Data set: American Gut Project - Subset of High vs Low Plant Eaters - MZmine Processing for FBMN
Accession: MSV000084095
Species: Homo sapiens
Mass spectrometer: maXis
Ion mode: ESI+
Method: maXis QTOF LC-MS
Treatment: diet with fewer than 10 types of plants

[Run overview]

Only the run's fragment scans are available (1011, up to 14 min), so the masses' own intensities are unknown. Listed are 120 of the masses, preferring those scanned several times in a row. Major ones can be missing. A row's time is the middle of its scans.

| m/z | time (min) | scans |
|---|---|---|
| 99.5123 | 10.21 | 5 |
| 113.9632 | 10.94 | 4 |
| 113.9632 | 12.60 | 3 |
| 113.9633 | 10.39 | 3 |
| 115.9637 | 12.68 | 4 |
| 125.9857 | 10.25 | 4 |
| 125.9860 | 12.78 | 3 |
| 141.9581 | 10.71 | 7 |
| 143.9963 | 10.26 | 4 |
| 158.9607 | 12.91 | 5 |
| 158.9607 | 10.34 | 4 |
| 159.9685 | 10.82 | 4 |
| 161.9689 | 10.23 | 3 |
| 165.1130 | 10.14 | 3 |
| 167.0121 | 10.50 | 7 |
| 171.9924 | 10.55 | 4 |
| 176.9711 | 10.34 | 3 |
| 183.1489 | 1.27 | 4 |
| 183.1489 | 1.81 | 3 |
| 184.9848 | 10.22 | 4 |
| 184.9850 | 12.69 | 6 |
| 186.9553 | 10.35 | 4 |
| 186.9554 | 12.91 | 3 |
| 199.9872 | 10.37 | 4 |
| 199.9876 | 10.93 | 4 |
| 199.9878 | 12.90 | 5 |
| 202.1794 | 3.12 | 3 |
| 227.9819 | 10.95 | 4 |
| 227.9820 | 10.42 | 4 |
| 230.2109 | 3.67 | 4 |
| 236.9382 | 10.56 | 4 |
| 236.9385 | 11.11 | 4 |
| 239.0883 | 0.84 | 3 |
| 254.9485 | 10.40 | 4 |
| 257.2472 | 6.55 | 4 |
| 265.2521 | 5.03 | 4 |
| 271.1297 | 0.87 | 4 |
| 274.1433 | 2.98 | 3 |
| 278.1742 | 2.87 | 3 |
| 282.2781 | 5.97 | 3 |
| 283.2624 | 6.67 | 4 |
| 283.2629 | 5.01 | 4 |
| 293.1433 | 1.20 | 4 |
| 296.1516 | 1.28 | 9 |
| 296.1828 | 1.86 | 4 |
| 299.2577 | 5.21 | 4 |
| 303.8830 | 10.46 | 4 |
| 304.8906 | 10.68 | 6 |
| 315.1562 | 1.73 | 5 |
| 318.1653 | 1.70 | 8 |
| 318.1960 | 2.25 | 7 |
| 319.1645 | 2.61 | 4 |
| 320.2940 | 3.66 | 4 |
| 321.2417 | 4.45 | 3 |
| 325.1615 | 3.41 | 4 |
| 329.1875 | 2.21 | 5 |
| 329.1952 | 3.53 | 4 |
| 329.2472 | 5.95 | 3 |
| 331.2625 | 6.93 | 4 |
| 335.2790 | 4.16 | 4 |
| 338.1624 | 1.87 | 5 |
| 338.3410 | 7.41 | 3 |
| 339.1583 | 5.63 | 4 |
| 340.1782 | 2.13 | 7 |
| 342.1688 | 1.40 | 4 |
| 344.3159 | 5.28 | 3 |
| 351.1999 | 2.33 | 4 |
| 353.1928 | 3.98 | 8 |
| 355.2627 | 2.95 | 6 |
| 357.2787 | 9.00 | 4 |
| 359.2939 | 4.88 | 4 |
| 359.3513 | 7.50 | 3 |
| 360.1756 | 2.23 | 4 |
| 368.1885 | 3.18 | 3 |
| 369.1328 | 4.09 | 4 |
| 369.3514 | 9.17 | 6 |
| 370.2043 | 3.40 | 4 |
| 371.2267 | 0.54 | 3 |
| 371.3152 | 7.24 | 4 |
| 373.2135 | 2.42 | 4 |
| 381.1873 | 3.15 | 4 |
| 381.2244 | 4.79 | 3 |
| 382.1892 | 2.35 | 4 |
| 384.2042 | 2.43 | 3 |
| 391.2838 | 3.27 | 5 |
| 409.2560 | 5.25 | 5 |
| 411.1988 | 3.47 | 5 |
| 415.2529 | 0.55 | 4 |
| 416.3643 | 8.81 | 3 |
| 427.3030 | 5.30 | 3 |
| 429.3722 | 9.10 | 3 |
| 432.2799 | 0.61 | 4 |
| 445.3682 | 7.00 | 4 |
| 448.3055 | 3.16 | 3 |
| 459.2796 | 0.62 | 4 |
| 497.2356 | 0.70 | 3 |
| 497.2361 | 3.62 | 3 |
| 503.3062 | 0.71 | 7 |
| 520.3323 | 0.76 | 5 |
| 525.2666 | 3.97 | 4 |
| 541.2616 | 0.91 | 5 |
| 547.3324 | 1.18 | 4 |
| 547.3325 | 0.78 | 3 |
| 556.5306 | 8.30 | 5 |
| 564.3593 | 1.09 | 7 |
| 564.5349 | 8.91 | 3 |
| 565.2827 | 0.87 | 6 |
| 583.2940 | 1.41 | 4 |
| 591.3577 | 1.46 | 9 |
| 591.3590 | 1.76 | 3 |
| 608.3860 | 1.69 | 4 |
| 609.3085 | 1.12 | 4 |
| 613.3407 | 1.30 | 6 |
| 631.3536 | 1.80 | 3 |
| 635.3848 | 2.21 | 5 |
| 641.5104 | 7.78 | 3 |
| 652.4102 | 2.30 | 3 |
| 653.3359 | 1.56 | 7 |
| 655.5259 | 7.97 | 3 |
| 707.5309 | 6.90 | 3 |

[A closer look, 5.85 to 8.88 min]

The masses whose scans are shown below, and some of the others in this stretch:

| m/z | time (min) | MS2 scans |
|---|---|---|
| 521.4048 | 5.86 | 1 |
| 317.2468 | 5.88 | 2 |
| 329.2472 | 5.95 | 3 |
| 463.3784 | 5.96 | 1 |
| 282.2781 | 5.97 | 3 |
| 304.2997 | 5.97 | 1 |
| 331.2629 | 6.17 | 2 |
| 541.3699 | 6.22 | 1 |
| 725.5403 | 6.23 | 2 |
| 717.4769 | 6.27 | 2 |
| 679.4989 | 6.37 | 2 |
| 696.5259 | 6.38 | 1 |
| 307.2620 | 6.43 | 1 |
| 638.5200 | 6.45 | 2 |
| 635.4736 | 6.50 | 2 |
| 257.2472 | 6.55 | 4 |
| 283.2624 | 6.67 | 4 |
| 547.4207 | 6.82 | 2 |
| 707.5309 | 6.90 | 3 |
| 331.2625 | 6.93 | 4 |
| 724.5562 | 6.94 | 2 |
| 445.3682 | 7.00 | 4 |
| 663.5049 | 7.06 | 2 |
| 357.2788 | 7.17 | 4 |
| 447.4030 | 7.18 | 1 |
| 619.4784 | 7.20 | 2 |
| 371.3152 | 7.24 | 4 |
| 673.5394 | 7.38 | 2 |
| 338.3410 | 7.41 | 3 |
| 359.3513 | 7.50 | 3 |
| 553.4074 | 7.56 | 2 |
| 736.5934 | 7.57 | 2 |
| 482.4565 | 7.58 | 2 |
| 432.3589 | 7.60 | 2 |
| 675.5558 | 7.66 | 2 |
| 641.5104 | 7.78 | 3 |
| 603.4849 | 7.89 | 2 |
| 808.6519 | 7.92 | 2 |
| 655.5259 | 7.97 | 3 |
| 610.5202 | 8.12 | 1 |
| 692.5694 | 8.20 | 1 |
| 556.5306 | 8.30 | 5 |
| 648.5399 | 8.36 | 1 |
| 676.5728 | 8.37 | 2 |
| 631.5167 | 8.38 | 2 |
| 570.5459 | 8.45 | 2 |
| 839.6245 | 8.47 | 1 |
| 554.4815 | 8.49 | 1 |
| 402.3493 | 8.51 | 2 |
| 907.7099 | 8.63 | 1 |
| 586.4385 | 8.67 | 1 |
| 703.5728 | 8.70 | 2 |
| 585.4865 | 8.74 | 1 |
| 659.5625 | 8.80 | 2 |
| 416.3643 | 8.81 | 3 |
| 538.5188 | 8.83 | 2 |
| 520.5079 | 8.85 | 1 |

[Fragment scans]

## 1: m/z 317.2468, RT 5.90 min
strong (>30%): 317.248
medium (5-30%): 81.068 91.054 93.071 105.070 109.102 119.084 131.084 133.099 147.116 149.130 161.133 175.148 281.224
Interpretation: Ion formula C21H33O2+; adduct and structure open.

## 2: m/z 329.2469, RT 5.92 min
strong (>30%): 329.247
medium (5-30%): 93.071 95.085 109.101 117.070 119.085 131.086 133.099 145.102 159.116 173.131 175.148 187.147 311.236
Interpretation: Ion formula C22H33O2+; adduct and structure open. (p = 1.00).
Assigned peaks:
m/z 95.085 C7H11+
m/z 109.101 C8H13+
m/z 117.070 C9H9+
m/z 119.085 C9H11+
m/z 131.086 C10H11+
m/z 159.116 C12H15+
m/z 173.131 C13H17+
m/z 175.148 C13H19+
m/z 187.147 C14H19+
m/z 311.236 C22H31O+ (H2O lost)
m/z 329.247 C22H33O2+ (precursor)

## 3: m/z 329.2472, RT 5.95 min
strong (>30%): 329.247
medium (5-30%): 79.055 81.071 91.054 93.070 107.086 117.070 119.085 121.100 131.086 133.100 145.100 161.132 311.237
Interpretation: Ion formula C22H33O2+; adduct and structure open. (p = 1.00).
Assigned peaks:
m/z 91.054 C7H7+
m/z 93.070 C7H9+
m/z 117.070 C9H9+
m/z 119.085 C9H11+
m/z 121.100 C9H13+
m/z 131.086 C10H11+
m/z 145.100 C11H13+
m/z 161.132 C12H17+
m/z 311.237 C22H31O+ (H2O lost)
m/z 329.247 C22H33O2+ (precursor)

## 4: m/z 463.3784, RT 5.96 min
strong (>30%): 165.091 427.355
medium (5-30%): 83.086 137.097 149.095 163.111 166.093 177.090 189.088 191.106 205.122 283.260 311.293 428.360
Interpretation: C29H51O4+; most likely C29H50O4 as [M+H]+. No structure assigned. (p = 0.97). Class: Prenol lipids.
Assigned peaks:
m/z 149.095 C10H13O+
m/z 163.111 C11H15O+
m/z 165.091 C10H13O2+
m/z 177.090 C11H13O2+
m/z 191.106 C12H15O2+
m/z 205.122 C13H17O2+
m/z 311.293 C20H39O2+
m/z 427.355 C29H47O2+ (2 H2O lost)
Candidates for C29H50O4 [M+H]+, with the chance of each:
Cc1c(C)c2c(c(C)c1O)CCC(C)(CCCC(C)CCCC(C)(O)CCCC(C)(C)O)O2, p=11%
Cc1c(C)c2c(c(C)c1O)CC(OO)C(C)(CCCC(C)CCCC(C)CCCC(C)C)O2, p=3%
something else, p=86%

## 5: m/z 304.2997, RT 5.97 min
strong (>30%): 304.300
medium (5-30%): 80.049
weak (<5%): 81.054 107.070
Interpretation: Ion formula C21H38N+; adduct and structure open. (p = 0.98). Class: Pyridines and derivatives. A better scan would help confirm this.
Assigned peaks:
m/z 80.049 C5H6N+
m/z 304.300 C21H38N+ (precursor)

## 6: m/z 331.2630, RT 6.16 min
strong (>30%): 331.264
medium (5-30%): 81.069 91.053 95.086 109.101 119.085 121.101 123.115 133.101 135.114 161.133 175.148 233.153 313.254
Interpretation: Ion formula C22H35O2+; adduct and structure open. (p = 1.00). Class: Fatty Acyls.
Assigned peaks:
m/z 81.069 C6H9+
m/z 91.053 C7H7+
m/z 109.101 C8H13+
m/z 119.085 C9H11+
m/z 121.101 C9H13+
m/z 123.115 C9H15+
m/z 133.101 C10H13+
m/z 161.133 C12H17+
m/z 175.148 C13H19+
m/z 233.153 C15H21O2+ (C7H14 lost)
m/z 331.264 C22H35O2+ (precursor)

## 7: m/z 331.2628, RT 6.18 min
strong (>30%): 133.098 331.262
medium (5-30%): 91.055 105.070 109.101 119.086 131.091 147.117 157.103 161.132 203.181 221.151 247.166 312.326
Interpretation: Ion formula C22H35O2+; adduct and structure open.

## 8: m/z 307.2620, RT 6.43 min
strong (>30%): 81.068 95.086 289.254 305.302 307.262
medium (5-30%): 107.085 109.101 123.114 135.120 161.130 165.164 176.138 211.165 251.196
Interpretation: Ion formula C20H35O2+; adduct and structure open. Some main peaks are unassigned, so the spectrum may be mixed.

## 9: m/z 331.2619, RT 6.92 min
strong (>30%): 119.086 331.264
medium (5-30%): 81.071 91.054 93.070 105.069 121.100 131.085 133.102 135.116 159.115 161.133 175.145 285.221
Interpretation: Ion formula C22H35O2+; adduct and structure open.

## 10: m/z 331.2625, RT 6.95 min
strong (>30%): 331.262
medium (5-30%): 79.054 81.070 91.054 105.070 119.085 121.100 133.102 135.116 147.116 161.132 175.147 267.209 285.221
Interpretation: Ion formula C22H35O2+; adduct and structure open. (p = 1.00).
Assigned peaks:
m/z 79.054 C6H7+
m/z 81.070 C6H9+
m/z 91.054 C7H7+
m/z 105.070 C8H9+
m/z 119.085 C9H11+
m/z 121.100 C9H13+
m/z 133.102 C10H13+
m/z 135.116 C10H15+
m/z 147.116 C11H15+
m/z 161.132 C12H17+
m/z 175.147 C13H19+
m/z 267.209 C20H27+
m/z 285.221 C20H29O+ (C2H6O lost)
m/z 331.262 C22H35O2+ (precursor)

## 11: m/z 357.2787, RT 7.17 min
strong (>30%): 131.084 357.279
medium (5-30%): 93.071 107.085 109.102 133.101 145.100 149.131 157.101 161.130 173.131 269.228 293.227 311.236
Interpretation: Ion formula C24H37O2+; adduct and structure open. (p = 0.98).
Assigned peaks:
m/z 107.085 C8H11+
m/z 131.084 C10H11+
m/z 133.101 C10H13+
m/z 145.100 C11H13+
m/z 157.101 C12H13+
m/z 173.131 C13H17+
m/z 311.236 C22H31O+ (C2H6O lost)
m/z 357.279 C24H37O2+ (precursor)

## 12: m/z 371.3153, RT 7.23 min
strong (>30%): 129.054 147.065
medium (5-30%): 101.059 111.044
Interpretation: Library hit: Di(2-ethylhexyl) adipate; C22H42O4; [M+H]+; CCCCC(CC)COC(=O)CCCCC(=O)OCC(CC)CCCC. Class: Fatty Acyls.
Assigned peaks:
m/z 101.059 C5H9O2+
m/z 111.044 C6H7O2+
m/z 129.054 C6H9O3+
m/z 147.065 C6H11O4+

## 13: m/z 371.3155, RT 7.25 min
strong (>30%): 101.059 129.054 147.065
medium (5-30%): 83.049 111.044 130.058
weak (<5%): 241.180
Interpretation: Level 3: C22H42O4 | [M+H]+ | Di(2-ethylhexyl) adipate or isomer | C(CC)(CCCC)COC(=O)CCCCC(=O)OCC(CC)CCCC. (Lipids and lipid-like molecules / Fatty Acyls).
Assigned peaks:
m/z 101.059 C5H9O2+
m/z 111.044 C6H7O2+
m/z 129.054 C6H9O3+
m/z 147.065 C6H11O4+

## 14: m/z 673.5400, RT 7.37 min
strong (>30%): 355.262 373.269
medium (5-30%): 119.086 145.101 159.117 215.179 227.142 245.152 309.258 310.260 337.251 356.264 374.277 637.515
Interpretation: C42H73O6+; most likely C42H72O6 as [M+H]+. No structure assigned. (p = 0.93). Class: Steroids and steroid derivatives.
Assigned peaks:
m/z 145.101 C11H13+
m/z 159.117 C12H15+
m/z 215.179 C16H23+
m/z 227.142 C16H19O+
m/z 245.152 C16H21O2+
m/z 337.251 C24H33O+
m/z 355.262 C24H35O2+
m/z 637.515 C42H69O4+ (2 H2O lost)
Candidates for C42H72O6 [M+H]+, with the chance of each:
CCCCCCC(O)CCCCCCCCCCC(=O)OC1CCC2(C)C(CCC3C2CC(=O)C2(C)C(C(C)CCC(=O)O)CCC32)C1 (in silico), p=9%
CCCCCCCCC=CCCCCCCCC(=O)OC1CCC2(C)C(C1)CC(O)C1C2CC(O)C2(C)C(C(C)CCC(=O)O)CCC12, p=7%
something else, p=84%

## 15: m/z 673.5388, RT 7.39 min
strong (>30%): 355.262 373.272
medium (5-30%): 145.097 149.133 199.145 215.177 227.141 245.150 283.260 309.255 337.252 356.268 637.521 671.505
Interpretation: C42H73O6+; most likely C42H72O6 as [M+H]+. No structure assigned. (p = 0.92). Class: Steroids and steroid derivatives.
Assigned peaks:
m/z 149.133 C11H17+
m/z 309.255 C23H33+
m/z 337.252 C24H33O+
m/z 355.262 C24H35O2+
m/z 373.272 C24H37O3+
Candidates for C42H72O6 [M+H]+, with the chance of each:
CCCCCCC(O)CCCCCCCCCCC(=O)OC1CCC2(C)C(CCC3C2CC(=O)C2(C)C(C(C)CCC(=O)O)CCC32)C1 (in silico), p=9%
CCCCCCCCC=CCCCCCCCC(=O)OC1CCC2(C)C(C1)CC(O)C1C2CC(O)C2(C)C(C(C)CCC(=O)O)CCC12, p=7%
something else, p=84%

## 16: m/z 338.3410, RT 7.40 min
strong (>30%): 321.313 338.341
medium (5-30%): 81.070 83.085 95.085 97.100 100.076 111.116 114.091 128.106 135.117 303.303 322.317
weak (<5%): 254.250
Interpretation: C22H44NO+; most likely C22H43NO as [M+H]+. No structure assigned. (p = 0.97). Class: Fatty Acyls.
Assigned peaks:
m/z 81.070 C6H9+
m/z 83.085 C6H11+
m/z 95.085 C7H11+
m/z 97.100 C7H13+
m/z 100.076 C5H10NO+
m/z 111.116 C8H15+
m/z 114.091 C6H12NO+
m/z 128.106 C7H14NO+
m/z 135.117 C10H15+
m/z 303.303 C22H39+ (H2O + NH3 lost)
m/z 321.313 C22H41O+ (NH3 lost)
m/z 338.341 C22H44NO+ (precursor)

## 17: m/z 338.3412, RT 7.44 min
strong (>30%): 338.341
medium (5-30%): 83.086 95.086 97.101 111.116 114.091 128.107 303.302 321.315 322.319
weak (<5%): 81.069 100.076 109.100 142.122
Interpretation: C22H43NO, seen as [M+H]+: FA 22:1 amide. (fatty acid amide).
Assigned peaks:
m/z 81.069 C6H9+
m/z 83.086 C6H11+
m/z 95.086 C7H11+
m/z 97.101 C7H13+
m/z 100.076 C5H10NO+
m/z 109.100 C8H13+
m/z 111.116 C8H15+
m/z 114.091 C6H12NO+
m/z 128.107 C7H14NO+
m/z 142.122 C8H16NO+
m/z 303.302 C22H39+ (H2O + NH3 lost)
m/z 321.315 C22H41O+ (NH3 lost)
m/z 338.341 C22H44NO+ (precursor)

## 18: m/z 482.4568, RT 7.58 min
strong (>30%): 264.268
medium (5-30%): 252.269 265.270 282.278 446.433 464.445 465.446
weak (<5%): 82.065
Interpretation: Cer 18:1;O2/12:0, C30H59NO3, [M+H]+; ceramide by its class-specific fragments.
Assigned peaks:
m/z 82.065 C5H8N+
m/z 264.268 C18H34N+
m/z 282.278 C18H36NO+
m/z 446.433 C30H56NO+ (2 H2O lost)
m/z 464.445 C30H58NO2+ (H2O lost)

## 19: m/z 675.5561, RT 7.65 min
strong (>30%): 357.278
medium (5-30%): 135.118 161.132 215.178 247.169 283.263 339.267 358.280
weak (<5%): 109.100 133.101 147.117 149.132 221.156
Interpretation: Ion formula C42H75O6+; adduct and structure open. (p = 0.90). Class: Steroids and steroid derivatives.
Assigned peaks:
m/z 109.100 C8H13+
m/z 133.101 C10H13+
m/z 147.117 C11H15+
m/z 149.132 C11H17+
m/z 161.132 C12H17+
m/z 215.178 C16H23+
m/z 247.169 C16H23O2+
m/z 339.267 C24H35O+
m/z 357.278 C24H37O2+

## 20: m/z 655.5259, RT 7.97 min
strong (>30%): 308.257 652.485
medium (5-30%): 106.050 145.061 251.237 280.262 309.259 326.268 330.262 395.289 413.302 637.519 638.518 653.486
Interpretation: C37H71N2O7+; most likely C37H70N2O7 as [M+H]+. No structure assigned. (p = 0.99). Class: Carboxylic acids and derivatives.
Assigned peaks:
m/z 106.050 C3H8NO3+
m/z 145.061 C5H9N2O3+
m/z 251.237 C17H31O+
m/z 280.262 C18H34NO+
m/z 308.257 C19H34NO2+
m/z 326.268 C19H36NO3+
m/z 330.262 C18H36NO4+
m/z 395.289 C22H39N2O4+
m/z 638.518 C37H70N2O6+•
Candidates for C37H70N2O7 [M+H]+, with the chance of each:
CC(C)CCCCCCCCCCCC(=O)OC(CCCCCCCCCCCC(C)C)CC(=O)NCC(=O)NC(CO)C(=O)O, p=45%
NAGlySer 15:0/17:0, CCCCCCCCCCCCCCC(=O)OC(CCCCCCCC)CCCCCCCC(=O)NCC(=O)NC(CO)C(=O)O, p=7%
something else, p=48%

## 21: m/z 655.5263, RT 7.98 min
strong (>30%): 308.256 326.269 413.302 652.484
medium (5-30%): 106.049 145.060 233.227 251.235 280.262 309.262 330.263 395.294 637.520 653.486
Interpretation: C37H71N2O7+; most likely C37H70N2O7 as [M+H]+. No structure assigned. (p = 0.99). Class: Carboxylic acids and derivatives.
Assigned peaks:
m/z 106.049 C3H8NO3+
m/z 145.060 C5H9N2O3+
m/z 251.235 C17H31O+
m/z 280.262 C18H34NO+
m/z 308.256 C19H34NO2+
m/z 326.269 C19H36NO3+
m/z 330.263 C18H36NO4+
Candidates for C37H70N2O7 [M+H]+, with the chance of each:
CC(C)CCCCCCCCCCCC(=O)OC(CCCCCCCCCCCC(C)C)CC(=O)NCC(=O)NC(CO)C(=O)O, p=45%
NAGlySer 15:0/17:0, CCCCCCCCCCCCCCC(=O)OC(CCCCCCCC)CCCCCCCC(=O)NCC(=O)NC(CO)C(=O)O, p=7%
something else, p=48%

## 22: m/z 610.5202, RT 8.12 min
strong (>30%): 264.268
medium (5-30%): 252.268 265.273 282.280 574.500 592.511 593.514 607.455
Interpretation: Probably Cer 40:7;O2, C40H67NO3, as [M+H]+. (p = 0.78).
Assigned peaks:
m/z 252.268 C17H34N+
m/z 264.268 C18H34N+

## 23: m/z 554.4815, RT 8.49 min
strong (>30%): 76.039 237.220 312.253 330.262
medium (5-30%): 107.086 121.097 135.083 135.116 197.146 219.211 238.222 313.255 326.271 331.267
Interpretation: Fragments with one fitting formula: 135.116 C10H15+, 121.097 C4H13N2O2+, 107.086 C8H11+, 76.039 C2H6NO2+.

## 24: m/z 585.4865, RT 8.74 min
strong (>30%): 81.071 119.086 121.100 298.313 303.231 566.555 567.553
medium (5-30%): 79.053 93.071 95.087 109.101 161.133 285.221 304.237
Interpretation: Fragments with one fitting formula: 121.100 C9H13+, 119.086 C9H11+, 109.101 C8H13+, 79.053 C6H7+.

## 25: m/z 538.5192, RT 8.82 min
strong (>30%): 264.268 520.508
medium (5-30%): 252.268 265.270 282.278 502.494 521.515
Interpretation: Fragments are those of a ceramide. Mass fits Cer 18:1;O2/16:0, C34H67NO3, as [M+H]+. Double-bond positions are not determined.
Assigned peaks:
m/z 252.268 C17H34N+
m/z 264.268 C18H34N+
m/z 282.278 C18H36NO+
m/z 520.508 C34H66NO2+ (H2O lost)

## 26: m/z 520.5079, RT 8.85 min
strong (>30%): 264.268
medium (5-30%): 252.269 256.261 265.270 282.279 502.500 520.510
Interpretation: Comes out with scan 25, and the two masses fit one molecule, C34H67NO3, as [M+H]+ there and [M+H-H2O]+ here. So this ion is probably C34H66NO2+.
Assigned peaks:
m/z 264.268 C18H34N+
m/z 282.279 C18H36NO+
m/z 520.510 C34H66NO2+ (precursor)

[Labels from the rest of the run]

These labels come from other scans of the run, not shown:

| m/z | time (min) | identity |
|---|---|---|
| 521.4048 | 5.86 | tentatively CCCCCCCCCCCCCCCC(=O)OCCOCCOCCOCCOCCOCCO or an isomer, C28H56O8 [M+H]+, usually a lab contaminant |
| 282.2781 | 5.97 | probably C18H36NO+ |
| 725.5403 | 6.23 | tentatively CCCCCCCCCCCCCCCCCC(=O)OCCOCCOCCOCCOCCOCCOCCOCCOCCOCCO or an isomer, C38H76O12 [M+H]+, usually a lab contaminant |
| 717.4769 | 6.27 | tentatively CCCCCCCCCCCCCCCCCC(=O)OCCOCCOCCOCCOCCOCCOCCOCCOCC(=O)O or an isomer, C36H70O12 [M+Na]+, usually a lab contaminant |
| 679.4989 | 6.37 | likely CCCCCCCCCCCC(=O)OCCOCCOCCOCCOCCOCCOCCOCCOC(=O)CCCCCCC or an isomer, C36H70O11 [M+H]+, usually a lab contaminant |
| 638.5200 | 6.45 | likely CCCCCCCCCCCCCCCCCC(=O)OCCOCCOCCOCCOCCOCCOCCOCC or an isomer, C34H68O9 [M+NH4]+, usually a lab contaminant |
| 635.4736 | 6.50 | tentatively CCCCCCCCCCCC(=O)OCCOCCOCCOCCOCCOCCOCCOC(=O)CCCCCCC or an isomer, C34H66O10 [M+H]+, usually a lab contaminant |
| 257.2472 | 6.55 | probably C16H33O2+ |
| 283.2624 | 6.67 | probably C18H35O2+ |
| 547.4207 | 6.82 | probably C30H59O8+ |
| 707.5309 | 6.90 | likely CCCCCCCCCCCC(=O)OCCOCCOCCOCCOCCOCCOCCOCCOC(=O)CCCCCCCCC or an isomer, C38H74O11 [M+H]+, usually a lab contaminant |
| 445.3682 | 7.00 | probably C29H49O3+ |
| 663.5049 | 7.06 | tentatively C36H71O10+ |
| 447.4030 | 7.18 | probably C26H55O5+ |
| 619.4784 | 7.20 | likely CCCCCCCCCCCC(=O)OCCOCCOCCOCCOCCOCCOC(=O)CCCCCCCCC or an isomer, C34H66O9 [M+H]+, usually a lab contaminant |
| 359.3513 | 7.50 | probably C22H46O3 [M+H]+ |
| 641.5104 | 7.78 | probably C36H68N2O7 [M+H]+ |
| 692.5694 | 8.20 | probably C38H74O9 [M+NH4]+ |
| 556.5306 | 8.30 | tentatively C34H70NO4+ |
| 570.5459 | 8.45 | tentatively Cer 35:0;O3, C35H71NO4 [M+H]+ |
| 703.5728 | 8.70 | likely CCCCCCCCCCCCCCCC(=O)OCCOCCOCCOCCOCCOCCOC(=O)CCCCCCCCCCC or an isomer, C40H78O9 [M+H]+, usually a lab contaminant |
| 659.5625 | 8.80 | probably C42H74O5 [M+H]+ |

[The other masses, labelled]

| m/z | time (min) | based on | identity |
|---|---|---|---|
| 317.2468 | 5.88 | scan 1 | probably C21H33O2+ |
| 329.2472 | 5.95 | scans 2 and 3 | C22H33O2+ |
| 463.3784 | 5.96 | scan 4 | probably C29H50O4 [M+H]+ |
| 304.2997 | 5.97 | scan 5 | probably C21H38N+ |
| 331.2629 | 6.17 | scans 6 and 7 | C22H35O2+ |
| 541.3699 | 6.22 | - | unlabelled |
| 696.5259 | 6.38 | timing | probably [M+NH4]+ of the molecule that gives 679.4989 (C36H70O11), usually a lab contaminant |
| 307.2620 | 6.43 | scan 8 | probably C20H35O2+ (the spectrum may be mixed) |
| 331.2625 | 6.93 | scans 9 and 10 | probably C22H35O2+ |
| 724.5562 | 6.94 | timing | probably [M+NH4]+ of the molecule that gives 707.5309 (C38H74O11), usually a lab contaminant |
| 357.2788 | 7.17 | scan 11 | C24H37O2+ |
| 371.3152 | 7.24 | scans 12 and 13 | putatively Di(2-ethylhexyl) adipate, C22H42O4 [M+H]+, usually a lab contaminant |
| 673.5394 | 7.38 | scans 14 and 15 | probably C42H72O6 [M+H]+ |
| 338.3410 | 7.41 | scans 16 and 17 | putatively FA 22:1 amide, C22H43NO [M+H]+, usually a lab contaminant |
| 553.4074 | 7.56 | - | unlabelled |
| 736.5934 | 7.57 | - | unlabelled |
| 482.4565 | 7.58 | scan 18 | Cer 18:1;O2/12:0, C30H59NO3 [M+H]+ |
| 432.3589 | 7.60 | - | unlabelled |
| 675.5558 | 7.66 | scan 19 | C42H75O6+ |
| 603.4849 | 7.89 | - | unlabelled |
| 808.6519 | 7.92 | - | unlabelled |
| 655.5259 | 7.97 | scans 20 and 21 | probably C37H70N2O7 [M+H]+ |
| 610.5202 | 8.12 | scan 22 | likely Cer 40:7;O2, C40H67NO3 [M+H]+ |
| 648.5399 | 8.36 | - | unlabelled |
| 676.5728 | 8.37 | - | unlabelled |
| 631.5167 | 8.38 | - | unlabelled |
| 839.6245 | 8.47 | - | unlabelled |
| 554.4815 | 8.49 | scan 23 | unlabelled |
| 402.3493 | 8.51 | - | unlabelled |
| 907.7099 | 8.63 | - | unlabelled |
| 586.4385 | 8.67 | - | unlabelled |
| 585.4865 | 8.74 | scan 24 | unlabelled |
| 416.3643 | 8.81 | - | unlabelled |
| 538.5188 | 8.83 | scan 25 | Cer 18:1;O2/16:0, C34H67NO3 [M+H]+ |
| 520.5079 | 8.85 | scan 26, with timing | probably [M+H-H2O]+ of the molecule that gives 538.5188 (Cer 18:1;O2/16:0) |

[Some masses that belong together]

- At 6.37 min, 2 masses probably come from one molecule, likely CCCCCCCCCCCC(=O)OCCOCCOCCOCCOCCOCCOCCOCCOC(=O)CCCCCCC or an isomer (C36H70O11), usually a lab contaminant: 679.4989 [M+H]+ and 696.5259 [M+NH4]+.
- At 6.90 min, 2 masses probably come from one molecule, likely CCCCCCCCCCCC(=O)OCCOCCOCCOCCOCCOCCOCCOCCOC(=O)CCCCCCCCC or an isomer (C38H74O11), usually a lab contaminant: 707.5309 [M+H]+ and 724.5562 [M+NH4]+.
- At 8.83 min, 2 masses probably come from one molecule, Cer 18:1;O2/16:0 (C34H67NO3): 538.5188 [M+H]+ and 520.5079 [M+H-H2O]+.